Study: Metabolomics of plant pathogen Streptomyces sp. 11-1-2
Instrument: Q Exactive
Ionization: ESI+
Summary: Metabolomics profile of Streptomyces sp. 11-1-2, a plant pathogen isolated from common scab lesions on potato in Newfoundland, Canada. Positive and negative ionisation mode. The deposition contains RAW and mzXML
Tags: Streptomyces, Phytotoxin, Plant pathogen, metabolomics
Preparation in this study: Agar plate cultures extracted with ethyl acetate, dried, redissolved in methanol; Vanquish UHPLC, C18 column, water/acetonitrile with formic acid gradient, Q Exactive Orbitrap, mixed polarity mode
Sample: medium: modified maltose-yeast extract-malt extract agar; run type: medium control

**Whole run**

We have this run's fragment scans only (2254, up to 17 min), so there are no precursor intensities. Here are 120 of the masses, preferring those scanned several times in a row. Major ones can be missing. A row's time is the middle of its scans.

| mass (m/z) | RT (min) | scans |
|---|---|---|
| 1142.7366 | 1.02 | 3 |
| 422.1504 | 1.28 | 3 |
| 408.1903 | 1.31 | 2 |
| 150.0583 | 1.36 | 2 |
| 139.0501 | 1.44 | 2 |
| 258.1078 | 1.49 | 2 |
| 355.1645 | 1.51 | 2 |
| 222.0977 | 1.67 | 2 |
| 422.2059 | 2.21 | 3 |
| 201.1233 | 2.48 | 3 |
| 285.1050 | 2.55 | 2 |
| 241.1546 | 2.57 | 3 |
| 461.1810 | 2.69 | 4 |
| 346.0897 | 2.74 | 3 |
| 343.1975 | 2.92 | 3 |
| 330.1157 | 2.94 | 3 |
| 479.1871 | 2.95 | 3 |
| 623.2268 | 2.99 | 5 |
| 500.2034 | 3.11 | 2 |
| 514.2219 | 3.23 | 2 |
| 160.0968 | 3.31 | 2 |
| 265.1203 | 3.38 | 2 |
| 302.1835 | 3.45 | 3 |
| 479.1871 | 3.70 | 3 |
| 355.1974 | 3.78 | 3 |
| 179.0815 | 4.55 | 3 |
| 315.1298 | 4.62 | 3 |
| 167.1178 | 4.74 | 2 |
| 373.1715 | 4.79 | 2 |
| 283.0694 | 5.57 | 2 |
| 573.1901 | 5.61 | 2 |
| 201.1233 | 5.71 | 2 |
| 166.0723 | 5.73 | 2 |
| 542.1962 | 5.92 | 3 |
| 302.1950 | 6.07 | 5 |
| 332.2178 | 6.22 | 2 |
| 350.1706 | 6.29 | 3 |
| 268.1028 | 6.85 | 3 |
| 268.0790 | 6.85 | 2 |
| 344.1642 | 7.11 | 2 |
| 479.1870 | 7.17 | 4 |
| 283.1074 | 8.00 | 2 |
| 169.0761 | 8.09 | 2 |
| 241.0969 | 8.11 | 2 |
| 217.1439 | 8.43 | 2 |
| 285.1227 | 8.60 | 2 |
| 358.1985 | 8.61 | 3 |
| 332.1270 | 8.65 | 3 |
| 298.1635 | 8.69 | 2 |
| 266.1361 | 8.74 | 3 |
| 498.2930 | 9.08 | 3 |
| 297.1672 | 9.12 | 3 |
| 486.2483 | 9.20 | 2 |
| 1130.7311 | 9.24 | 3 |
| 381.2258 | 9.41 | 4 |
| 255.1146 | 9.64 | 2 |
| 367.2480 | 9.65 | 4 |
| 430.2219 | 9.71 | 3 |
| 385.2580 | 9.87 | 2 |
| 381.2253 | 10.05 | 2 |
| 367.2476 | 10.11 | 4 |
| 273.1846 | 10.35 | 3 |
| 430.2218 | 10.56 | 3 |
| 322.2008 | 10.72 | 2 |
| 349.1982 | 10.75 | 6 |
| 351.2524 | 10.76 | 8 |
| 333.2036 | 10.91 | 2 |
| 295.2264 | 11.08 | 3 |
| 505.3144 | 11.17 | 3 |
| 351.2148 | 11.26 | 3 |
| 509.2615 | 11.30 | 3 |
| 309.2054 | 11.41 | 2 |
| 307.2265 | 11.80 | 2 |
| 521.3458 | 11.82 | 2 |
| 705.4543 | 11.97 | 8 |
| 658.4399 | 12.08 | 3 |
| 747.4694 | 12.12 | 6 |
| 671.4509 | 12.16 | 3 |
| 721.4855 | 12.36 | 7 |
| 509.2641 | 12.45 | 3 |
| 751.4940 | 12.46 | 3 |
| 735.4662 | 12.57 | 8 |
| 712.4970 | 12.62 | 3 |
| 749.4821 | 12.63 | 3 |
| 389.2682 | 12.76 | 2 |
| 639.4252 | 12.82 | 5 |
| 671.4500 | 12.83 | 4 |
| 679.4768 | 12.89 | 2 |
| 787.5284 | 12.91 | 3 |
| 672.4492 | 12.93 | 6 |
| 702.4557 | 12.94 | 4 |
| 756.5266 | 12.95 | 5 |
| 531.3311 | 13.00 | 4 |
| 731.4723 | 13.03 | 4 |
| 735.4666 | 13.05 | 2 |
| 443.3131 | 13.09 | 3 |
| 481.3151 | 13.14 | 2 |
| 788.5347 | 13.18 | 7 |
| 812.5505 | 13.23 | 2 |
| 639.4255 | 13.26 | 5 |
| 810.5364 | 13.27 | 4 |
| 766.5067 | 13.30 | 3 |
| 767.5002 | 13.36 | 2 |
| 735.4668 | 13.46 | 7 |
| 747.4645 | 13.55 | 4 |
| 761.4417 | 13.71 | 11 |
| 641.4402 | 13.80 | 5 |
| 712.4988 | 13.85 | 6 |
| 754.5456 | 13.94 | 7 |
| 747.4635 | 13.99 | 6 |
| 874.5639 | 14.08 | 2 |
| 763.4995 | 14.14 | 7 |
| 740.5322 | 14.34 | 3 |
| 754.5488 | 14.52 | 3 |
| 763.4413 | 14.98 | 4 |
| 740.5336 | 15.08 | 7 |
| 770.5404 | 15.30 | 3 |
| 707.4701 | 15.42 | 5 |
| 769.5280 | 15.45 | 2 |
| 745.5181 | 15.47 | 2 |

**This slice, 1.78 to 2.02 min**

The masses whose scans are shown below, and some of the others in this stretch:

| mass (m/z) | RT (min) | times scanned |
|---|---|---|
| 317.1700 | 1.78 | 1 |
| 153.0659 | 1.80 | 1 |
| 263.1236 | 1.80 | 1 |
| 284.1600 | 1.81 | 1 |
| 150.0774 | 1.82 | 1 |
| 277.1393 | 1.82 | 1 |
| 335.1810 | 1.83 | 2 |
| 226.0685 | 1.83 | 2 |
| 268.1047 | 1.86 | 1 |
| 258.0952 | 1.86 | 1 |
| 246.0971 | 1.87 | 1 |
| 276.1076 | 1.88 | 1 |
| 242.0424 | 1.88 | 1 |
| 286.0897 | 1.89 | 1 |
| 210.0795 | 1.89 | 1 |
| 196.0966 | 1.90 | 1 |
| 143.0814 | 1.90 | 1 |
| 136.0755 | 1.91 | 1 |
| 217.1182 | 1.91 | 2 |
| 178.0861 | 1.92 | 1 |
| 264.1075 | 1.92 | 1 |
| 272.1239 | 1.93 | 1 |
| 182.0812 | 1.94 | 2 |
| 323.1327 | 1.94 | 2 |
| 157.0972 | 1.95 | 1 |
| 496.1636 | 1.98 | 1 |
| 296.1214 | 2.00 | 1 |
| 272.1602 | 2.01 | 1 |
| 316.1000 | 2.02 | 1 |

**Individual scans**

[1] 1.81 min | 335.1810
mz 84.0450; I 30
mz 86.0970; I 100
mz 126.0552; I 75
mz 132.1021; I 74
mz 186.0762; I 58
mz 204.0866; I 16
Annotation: Precursor loses C8H13NO5 to 132.1021. Assigned product ions: 186.0762 C8H12NO4+, 132.1021 C6H14NO2+, 126.0552 C6H8NO2+, 86.0970 C5H12N+. Ion formula probably C14H27N2O7+.

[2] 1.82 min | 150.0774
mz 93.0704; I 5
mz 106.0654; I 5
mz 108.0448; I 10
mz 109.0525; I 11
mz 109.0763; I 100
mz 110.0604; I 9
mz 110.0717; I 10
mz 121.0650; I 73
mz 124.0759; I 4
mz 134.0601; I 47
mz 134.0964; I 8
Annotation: Ion formula probably C6H8N5+. Some main peaks are unassigned, so the spectrum may be mixed.

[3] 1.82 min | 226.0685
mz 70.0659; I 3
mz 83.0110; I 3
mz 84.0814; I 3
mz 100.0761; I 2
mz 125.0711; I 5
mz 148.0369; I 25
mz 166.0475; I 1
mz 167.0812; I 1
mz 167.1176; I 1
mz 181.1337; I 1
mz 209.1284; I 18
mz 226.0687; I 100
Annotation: The ion is C8H13NNaO5+. Another ion of the same compound would help confirm this.

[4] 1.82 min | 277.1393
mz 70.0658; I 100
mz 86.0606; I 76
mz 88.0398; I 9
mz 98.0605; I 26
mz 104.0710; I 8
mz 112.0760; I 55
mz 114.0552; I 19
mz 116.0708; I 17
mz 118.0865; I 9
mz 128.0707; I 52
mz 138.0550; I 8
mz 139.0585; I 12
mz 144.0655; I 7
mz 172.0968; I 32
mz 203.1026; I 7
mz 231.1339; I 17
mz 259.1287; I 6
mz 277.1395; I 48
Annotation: Fragment formulas: 112.0760 C6H10NO+, 86.0606 C4H8NO+, 70.0658 C4H8N+. C11H21N2O6+; most likely C11H20N2O6 as [M+H]+. No structure assigned.
Structure candidates for C11H20N2O6 [M+H]+, most likely first: 0.19 NCCCC(NC(CCCC(=O)O)C(=O)O)C(=O)O; 0.81 other

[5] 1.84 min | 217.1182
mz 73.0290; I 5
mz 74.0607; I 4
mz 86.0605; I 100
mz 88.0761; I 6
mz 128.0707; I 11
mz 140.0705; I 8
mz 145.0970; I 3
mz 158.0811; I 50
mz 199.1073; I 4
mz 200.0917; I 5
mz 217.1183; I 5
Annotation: Peaks explained: 158.0811 C7H12NO3+, 128.0707 C6H10NO2+, 86.0605 C4H8NO+. The ion is C9H17N2O4+. Likely class: Carboxylic acids and derivatives.

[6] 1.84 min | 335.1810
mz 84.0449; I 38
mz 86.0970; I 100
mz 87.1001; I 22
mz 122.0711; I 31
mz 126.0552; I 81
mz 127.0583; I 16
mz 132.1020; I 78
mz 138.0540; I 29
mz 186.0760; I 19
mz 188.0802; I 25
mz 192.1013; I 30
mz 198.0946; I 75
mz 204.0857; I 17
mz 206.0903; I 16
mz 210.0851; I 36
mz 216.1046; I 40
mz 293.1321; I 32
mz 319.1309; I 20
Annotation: Precursor loses C8H13NO5 to 132.1020. Ion formula probably C14H27N2O7+. Another ion of the same compound would help confirm this.

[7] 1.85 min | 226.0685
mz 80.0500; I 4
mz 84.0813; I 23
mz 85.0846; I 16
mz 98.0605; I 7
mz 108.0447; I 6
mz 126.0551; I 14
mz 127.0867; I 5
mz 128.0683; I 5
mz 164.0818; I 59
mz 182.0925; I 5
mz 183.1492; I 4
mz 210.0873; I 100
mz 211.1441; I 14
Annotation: Ion formula probably C8H13NNaO5+. Another ion of the same compound would help confirm this. Some main peaks are unassigned, so the spectrum may be mixed.

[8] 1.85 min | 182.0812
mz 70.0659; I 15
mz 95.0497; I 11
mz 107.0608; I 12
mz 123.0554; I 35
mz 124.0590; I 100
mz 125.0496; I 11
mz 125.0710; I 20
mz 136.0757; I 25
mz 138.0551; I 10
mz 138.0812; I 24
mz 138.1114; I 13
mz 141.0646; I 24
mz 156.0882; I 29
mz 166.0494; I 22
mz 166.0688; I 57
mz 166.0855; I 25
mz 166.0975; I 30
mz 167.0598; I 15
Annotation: Precursor loses CH2O2 to 136.0757. Assigned product ions: 166.0494 C8H8NO3+, 136.0757 C8H10NO+, 70.0659 C4H8N+. C9H12NO3+; most likely C9H11NO3 as [M+H]+. No structure assigned. Some main peaks are unassigned, so the spectrum may be mixed.

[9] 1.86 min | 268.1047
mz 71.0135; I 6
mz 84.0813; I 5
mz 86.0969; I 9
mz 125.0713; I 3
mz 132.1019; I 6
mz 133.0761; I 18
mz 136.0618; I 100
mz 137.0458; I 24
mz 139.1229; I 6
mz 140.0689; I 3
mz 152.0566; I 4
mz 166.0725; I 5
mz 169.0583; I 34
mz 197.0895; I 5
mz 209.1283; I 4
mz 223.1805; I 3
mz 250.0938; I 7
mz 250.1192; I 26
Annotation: Precursor loses C5H8O4 to 136.0618. C10H14N5O4+; most likely C10H13N5O4 as [M+H]+. No structure assigned. A better scan would help confirm this.

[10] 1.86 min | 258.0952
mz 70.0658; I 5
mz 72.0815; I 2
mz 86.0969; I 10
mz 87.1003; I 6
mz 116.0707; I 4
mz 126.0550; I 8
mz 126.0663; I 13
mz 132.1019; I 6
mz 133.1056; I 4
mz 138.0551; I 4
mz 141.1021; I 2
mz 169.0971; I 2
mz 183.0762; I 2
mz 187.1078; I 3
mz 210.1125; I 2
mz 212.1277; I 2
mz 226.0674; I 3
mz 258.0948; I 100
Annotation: Fragments with one fitting formula: 132.1019 C6H14NO2+, 126.0663 C5H8N3O+, 116.0707 C5H10NO2+, 86.0969 C5H12N+.

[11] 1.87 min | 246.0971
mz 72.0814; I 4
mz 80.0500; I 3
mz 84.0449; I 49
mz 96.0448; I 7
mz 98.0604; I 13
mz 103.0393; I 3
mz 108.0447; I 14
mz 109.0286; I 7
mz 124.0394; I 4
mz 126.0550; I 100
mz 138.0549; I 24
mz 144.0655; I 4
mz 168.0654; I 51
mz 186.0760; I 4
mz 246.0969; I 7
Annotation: Fragment formulas: 168.0654 C8H10NO3+, 138.0549 C7H8NO2+, 126.0550 C6H8NO2+, 84.0449 C4H6NO+. The ion is C10H16NO6+.

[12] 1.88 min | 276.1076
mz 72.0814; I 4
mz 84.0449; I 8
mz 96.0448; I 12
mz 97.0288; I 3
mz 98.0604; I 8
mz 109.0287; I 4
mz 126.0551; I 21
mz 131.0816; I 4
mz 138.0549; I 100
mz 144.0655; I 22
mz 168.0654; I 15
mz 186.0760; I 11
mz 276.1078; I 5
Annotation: Assigned product ions: 168.0654 C8H10NO3+, 144.0655 C6H10NO3+, 138.0549 C7H8NO2+, 126.0551 C6H8NO2+. The ion is C11H18NO7+. Likely class: Organooxygen compounds.

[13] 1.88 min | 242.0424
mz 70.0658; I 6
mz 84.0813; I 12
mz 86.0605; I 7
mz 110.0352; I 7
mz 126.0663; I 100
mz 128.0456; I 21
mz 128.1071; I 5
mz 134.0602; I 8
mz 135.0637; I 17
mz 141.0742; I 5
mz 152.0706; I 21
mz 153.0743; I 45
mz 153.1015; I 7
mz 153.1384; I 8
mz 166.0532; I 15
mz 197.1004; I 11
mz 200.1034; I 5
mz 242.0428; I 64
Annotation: Fragments with one fitting formula: 126.0663 C5H8N3O+, 110.0352 C4H4N3O+, 86.0605 C4H8NO+, 84.0813 C5H10N+.

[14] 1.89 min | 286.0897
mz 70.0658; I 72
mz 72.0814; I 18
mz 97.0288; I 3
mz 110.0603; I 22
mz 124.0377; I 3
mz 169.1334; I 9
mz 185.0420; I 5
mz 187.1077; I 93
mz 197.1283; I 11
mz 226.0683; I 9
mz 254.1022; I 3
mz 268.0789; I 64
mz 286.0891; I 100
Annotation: Precursor loses H2O to 268.0789. C10H17NNaO7+; most likely C10H17NO7 as [M+Na]+. No structure assigned. Another ion of the same compound would help confirm this.

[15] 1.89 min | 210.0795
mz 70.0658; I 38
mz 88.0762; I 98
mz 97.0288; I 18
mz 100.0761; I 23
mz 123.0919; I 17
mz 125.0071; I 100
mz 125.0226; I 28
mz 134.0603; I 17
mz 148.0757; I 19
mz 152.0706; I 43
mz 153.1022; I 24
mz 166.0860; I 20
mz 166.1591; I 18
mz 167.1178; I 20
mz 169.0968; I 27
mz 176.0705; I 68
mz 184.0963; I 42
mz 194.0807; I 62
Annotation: Ion formula probably C7H16NO4S+. The call may need more than this one scan. Some main peaks are unassigned, so the spectrum may be mixed.

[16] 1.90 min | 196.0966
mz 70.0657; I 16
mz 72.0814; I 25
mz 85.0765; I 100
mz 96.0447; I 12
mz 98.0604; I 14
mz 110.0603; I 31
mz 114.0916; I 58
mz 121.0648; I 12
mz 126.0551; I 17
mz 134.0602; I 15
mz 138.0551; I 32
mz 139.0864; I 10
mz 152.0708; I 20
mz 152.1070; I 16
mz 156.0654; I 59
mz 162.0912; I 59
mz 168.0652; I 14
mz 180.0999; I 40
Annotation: Precursor loses C2H4 to 168.0652, CO2 to 152.1070, C2H5NO2 to 121.0648. Assigned product ions: 156.0654 C7H10NO3+, 114.0916 C6H12NO+. The ion is C10H14NO3+.

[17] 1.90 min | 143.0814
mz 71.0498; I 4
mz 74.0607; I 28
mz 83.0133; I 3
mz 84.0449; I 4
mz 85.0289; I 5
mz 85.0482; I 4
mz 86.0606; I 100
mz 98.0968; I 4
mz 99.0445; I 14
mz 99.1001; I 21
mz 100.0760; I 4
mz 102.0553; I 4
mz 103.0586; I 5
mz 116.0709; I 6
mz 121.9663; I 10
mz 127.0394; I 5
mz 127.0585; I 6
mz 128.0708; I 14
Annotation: Peaks explained: 116.0709 C5H10NO2+, 99.0445 C5H7O2+, 86.0606 C4H8NO+, 74.0607 C3H8NO+. The ion is C6H11N2O2+.

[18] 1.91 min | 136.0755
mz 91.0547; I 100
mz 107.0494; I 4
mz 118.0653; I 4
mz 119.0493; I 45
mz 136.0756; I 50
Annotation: Assigned ions: 119.0493 C8H7O+, 91.0547 C7H7+. The ion is C8H10NO+.

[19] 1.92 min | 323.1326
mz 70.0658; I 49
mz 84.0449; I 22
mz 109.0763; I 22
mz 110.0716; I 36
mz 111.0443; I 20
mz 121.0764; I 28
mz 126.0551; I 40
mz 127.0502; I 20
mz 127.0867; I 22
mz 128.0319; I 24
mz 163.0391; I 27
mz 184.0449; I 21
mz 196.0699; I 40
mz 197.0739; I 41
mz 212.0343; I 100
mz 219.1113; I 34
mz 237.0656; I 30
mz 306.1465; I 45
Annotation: Fragments with one fitting formula: 126.0551 C6H8NO2+, 121.0764 C7H9N2+, 110.0716 C5H8N3+, 109.0763 C6H9N2+, 84.0449 C4H6NO+.

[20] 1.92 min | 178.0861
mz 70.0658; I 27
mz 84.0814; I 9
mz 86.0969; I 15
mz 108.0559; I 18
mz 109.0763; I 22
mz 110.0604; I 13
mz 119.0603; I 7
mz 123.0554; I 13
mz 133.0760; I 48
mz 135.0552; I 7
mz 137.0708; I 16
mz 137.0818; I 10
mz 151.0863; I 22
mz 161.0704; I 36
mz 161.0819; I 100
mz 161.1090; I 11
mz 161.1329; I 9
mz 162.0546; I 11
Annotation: Assigned ions: 110.0604 C6H8NO+, 70.0658 C4H8N+. C10H12NO2+; most likely C10H11NO2 as [M+H]+. No structure assigned. Some main peaks are unassigned, so the spectrum may be mixed.

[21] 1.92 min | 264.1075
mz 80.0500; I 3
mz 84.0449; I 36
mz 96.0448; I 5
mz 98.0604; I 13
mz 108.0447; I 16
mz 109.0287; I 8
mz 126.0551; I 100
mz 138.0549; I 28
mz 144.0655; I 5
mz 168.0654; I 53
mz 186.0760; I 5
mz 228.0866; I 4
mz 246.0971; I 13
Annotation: Comes out with scan 14, and together they fit one molecule, C10H17NO7, as [M+Na]+ there and [M+H]+ here. So this ion is probably C10H18NO7+.
Structure candidates for C10H17NO7 [M+H]+, most likely first: 0.28 CC(=O)NC1C(O)OC(COC(C)=O)C(O)C1O; 0.09 CC(=O)N(C(C)=O)C1C(O)OC(CO)C(O)C1O; 0.63 other

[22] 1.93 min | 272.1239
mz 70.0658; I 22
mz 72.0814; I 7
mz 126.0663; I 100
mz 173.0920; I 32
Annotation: Assigned ions: 173.0920 C7H13N2O3+, 126.0663 C5H8N3O+, 72.0814 C4H10N+, 70.0658 C4H8N+. C11H18N3O5+; most likely C11H17N3O5 as [M+H]+. No structure assigned.

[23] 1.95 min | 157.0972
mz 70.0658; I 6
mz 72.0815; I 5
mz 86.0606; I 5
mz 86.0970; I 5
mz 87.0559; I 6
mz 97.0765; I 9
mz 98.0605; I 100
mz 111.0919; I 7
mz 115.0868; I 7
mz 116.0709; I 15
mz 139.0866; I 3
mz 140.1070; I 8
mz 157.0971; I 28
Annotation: Assigned product ions: 116.0709 C5H10NO2+, 98.0605 C5H8NO+. The ion is C7H13N2O2+.

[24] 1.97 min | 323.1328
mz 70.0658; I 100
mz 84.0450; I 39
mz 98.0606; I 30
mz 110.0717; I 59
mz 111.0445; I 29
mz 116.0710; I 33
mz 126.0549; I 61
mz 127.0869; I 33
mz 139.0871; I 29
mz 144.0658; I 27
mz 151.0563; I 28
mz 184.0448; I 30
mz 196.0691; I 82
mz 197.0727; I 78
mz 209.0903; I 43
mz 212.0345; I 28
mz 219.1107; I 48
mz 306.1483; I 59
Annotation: Fragments with one fitting formula: 127.0869 C6H11N2O+, 126.0549 C6H8NO2+, 116.0710 C5H10NO2+, 110.0717 C5H8N3+, 84.0450 C4H6NO+.

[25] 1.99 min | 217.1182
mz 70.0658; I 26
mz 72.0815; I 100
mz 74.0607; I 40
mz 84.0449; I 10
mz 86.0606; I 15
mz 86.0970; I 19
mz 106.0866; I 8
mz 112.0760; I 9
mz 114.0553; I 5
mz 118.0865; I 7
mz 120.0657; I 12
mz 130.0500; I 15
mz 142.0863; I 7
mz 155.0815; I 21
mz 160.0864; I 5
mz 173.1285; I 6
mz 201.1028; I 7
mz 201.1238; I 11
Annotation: Fragment formulas: 155.0815 C7H11N2O2+, 74.0607 C3H8NO+, 72.0815 C4H10N+, 70.0658 C4H8N+. C9H17N2O4+; most likely C9H16N2O4 as [M+H]+. No structure assigned.

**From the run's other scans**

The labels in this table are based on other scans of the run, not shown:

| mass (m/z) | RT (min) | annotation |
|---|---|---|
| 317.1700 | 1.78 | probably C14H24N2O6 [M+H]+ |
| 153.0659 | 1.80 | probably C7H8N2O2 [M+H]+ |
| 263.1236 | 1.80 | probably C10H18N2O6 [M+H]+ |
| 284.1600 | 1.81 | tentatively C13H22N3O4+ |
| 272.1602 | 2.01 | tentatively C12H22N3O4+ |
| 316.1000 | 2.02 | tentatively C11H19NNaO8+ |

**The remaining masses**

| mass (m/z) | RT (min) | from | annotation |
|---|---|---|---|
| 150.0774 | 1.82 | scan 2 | tentatively C6H8N5+ (the spectrum may be mixed) |
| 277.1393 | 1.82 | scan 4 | probably C11H20N2O6 [M+H]+ |
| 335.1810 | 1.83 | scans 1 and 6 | tentatively C14H27N2O7+ |
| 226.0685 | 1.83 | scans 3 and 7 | probably C8H13NNaO5+ |
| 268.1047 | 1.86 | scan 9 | probably C10H13N5O4 [M+H]+ |
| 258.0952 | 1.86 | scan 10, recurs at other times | unlabelled (perhaps background, or a peak's tail) |
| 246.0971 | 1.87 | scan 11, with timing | probably [M+H-H2O]+ of the molecule that gives 264.1075 (C10H17NO7) |
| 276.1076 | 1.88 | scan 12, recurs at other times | C11H18NO7+ (perhaps background, or a peak's tail) |
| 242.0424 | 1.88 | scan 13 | unlabelled |
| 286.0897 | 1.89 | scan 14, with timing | probably [M+Na]+ of the molecule that gives 264.1075 (C10H17NO7) |
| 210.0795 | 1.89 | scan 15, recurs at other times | tentatively C7H16NO4S+ (the spectrum may be mixed) (perhaps background, or a peak's tail) |
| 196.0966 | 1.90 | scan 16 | C10H14NO3+ |
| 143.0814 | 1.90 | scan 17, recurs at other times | C6H11N2O2+ (perhaps background, or a peak's tail) |
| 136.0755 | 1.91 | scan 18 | C8H10NO+ |
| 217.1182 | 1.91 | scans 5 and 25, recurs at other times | probably C9H16N2O4 [M+H]+ (perhaps background, or a peak's tail) |
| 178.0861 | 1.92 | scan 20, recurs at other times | probably C10H11NO2 [M+H]+ (the spectrum may be mixed) (perhaps background, or a peak's tail) |
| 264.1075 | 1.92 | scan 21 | probably C10H17NO7 [M+H]+ |
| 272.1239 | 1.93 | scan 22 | probably C11H17N3O5 [M+H]+ |
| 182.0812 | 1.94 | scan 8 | probably C9H11NO3 [M+H]+ (the spectrum may be mixed) |
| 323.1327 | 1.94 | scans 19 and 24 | unlabelled |
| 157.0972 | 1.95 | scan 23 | C7H13N2O2+ |
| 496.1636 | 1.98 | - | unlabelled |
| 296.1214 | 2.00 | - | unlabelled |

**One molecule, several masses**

- At 1.92 min, 3 masses probably come from one molecule, C10H17NO7: 264.1075 [M+H]+, 286.0897 [M+Na]+ and 246.0971 [M+H-H2O]+.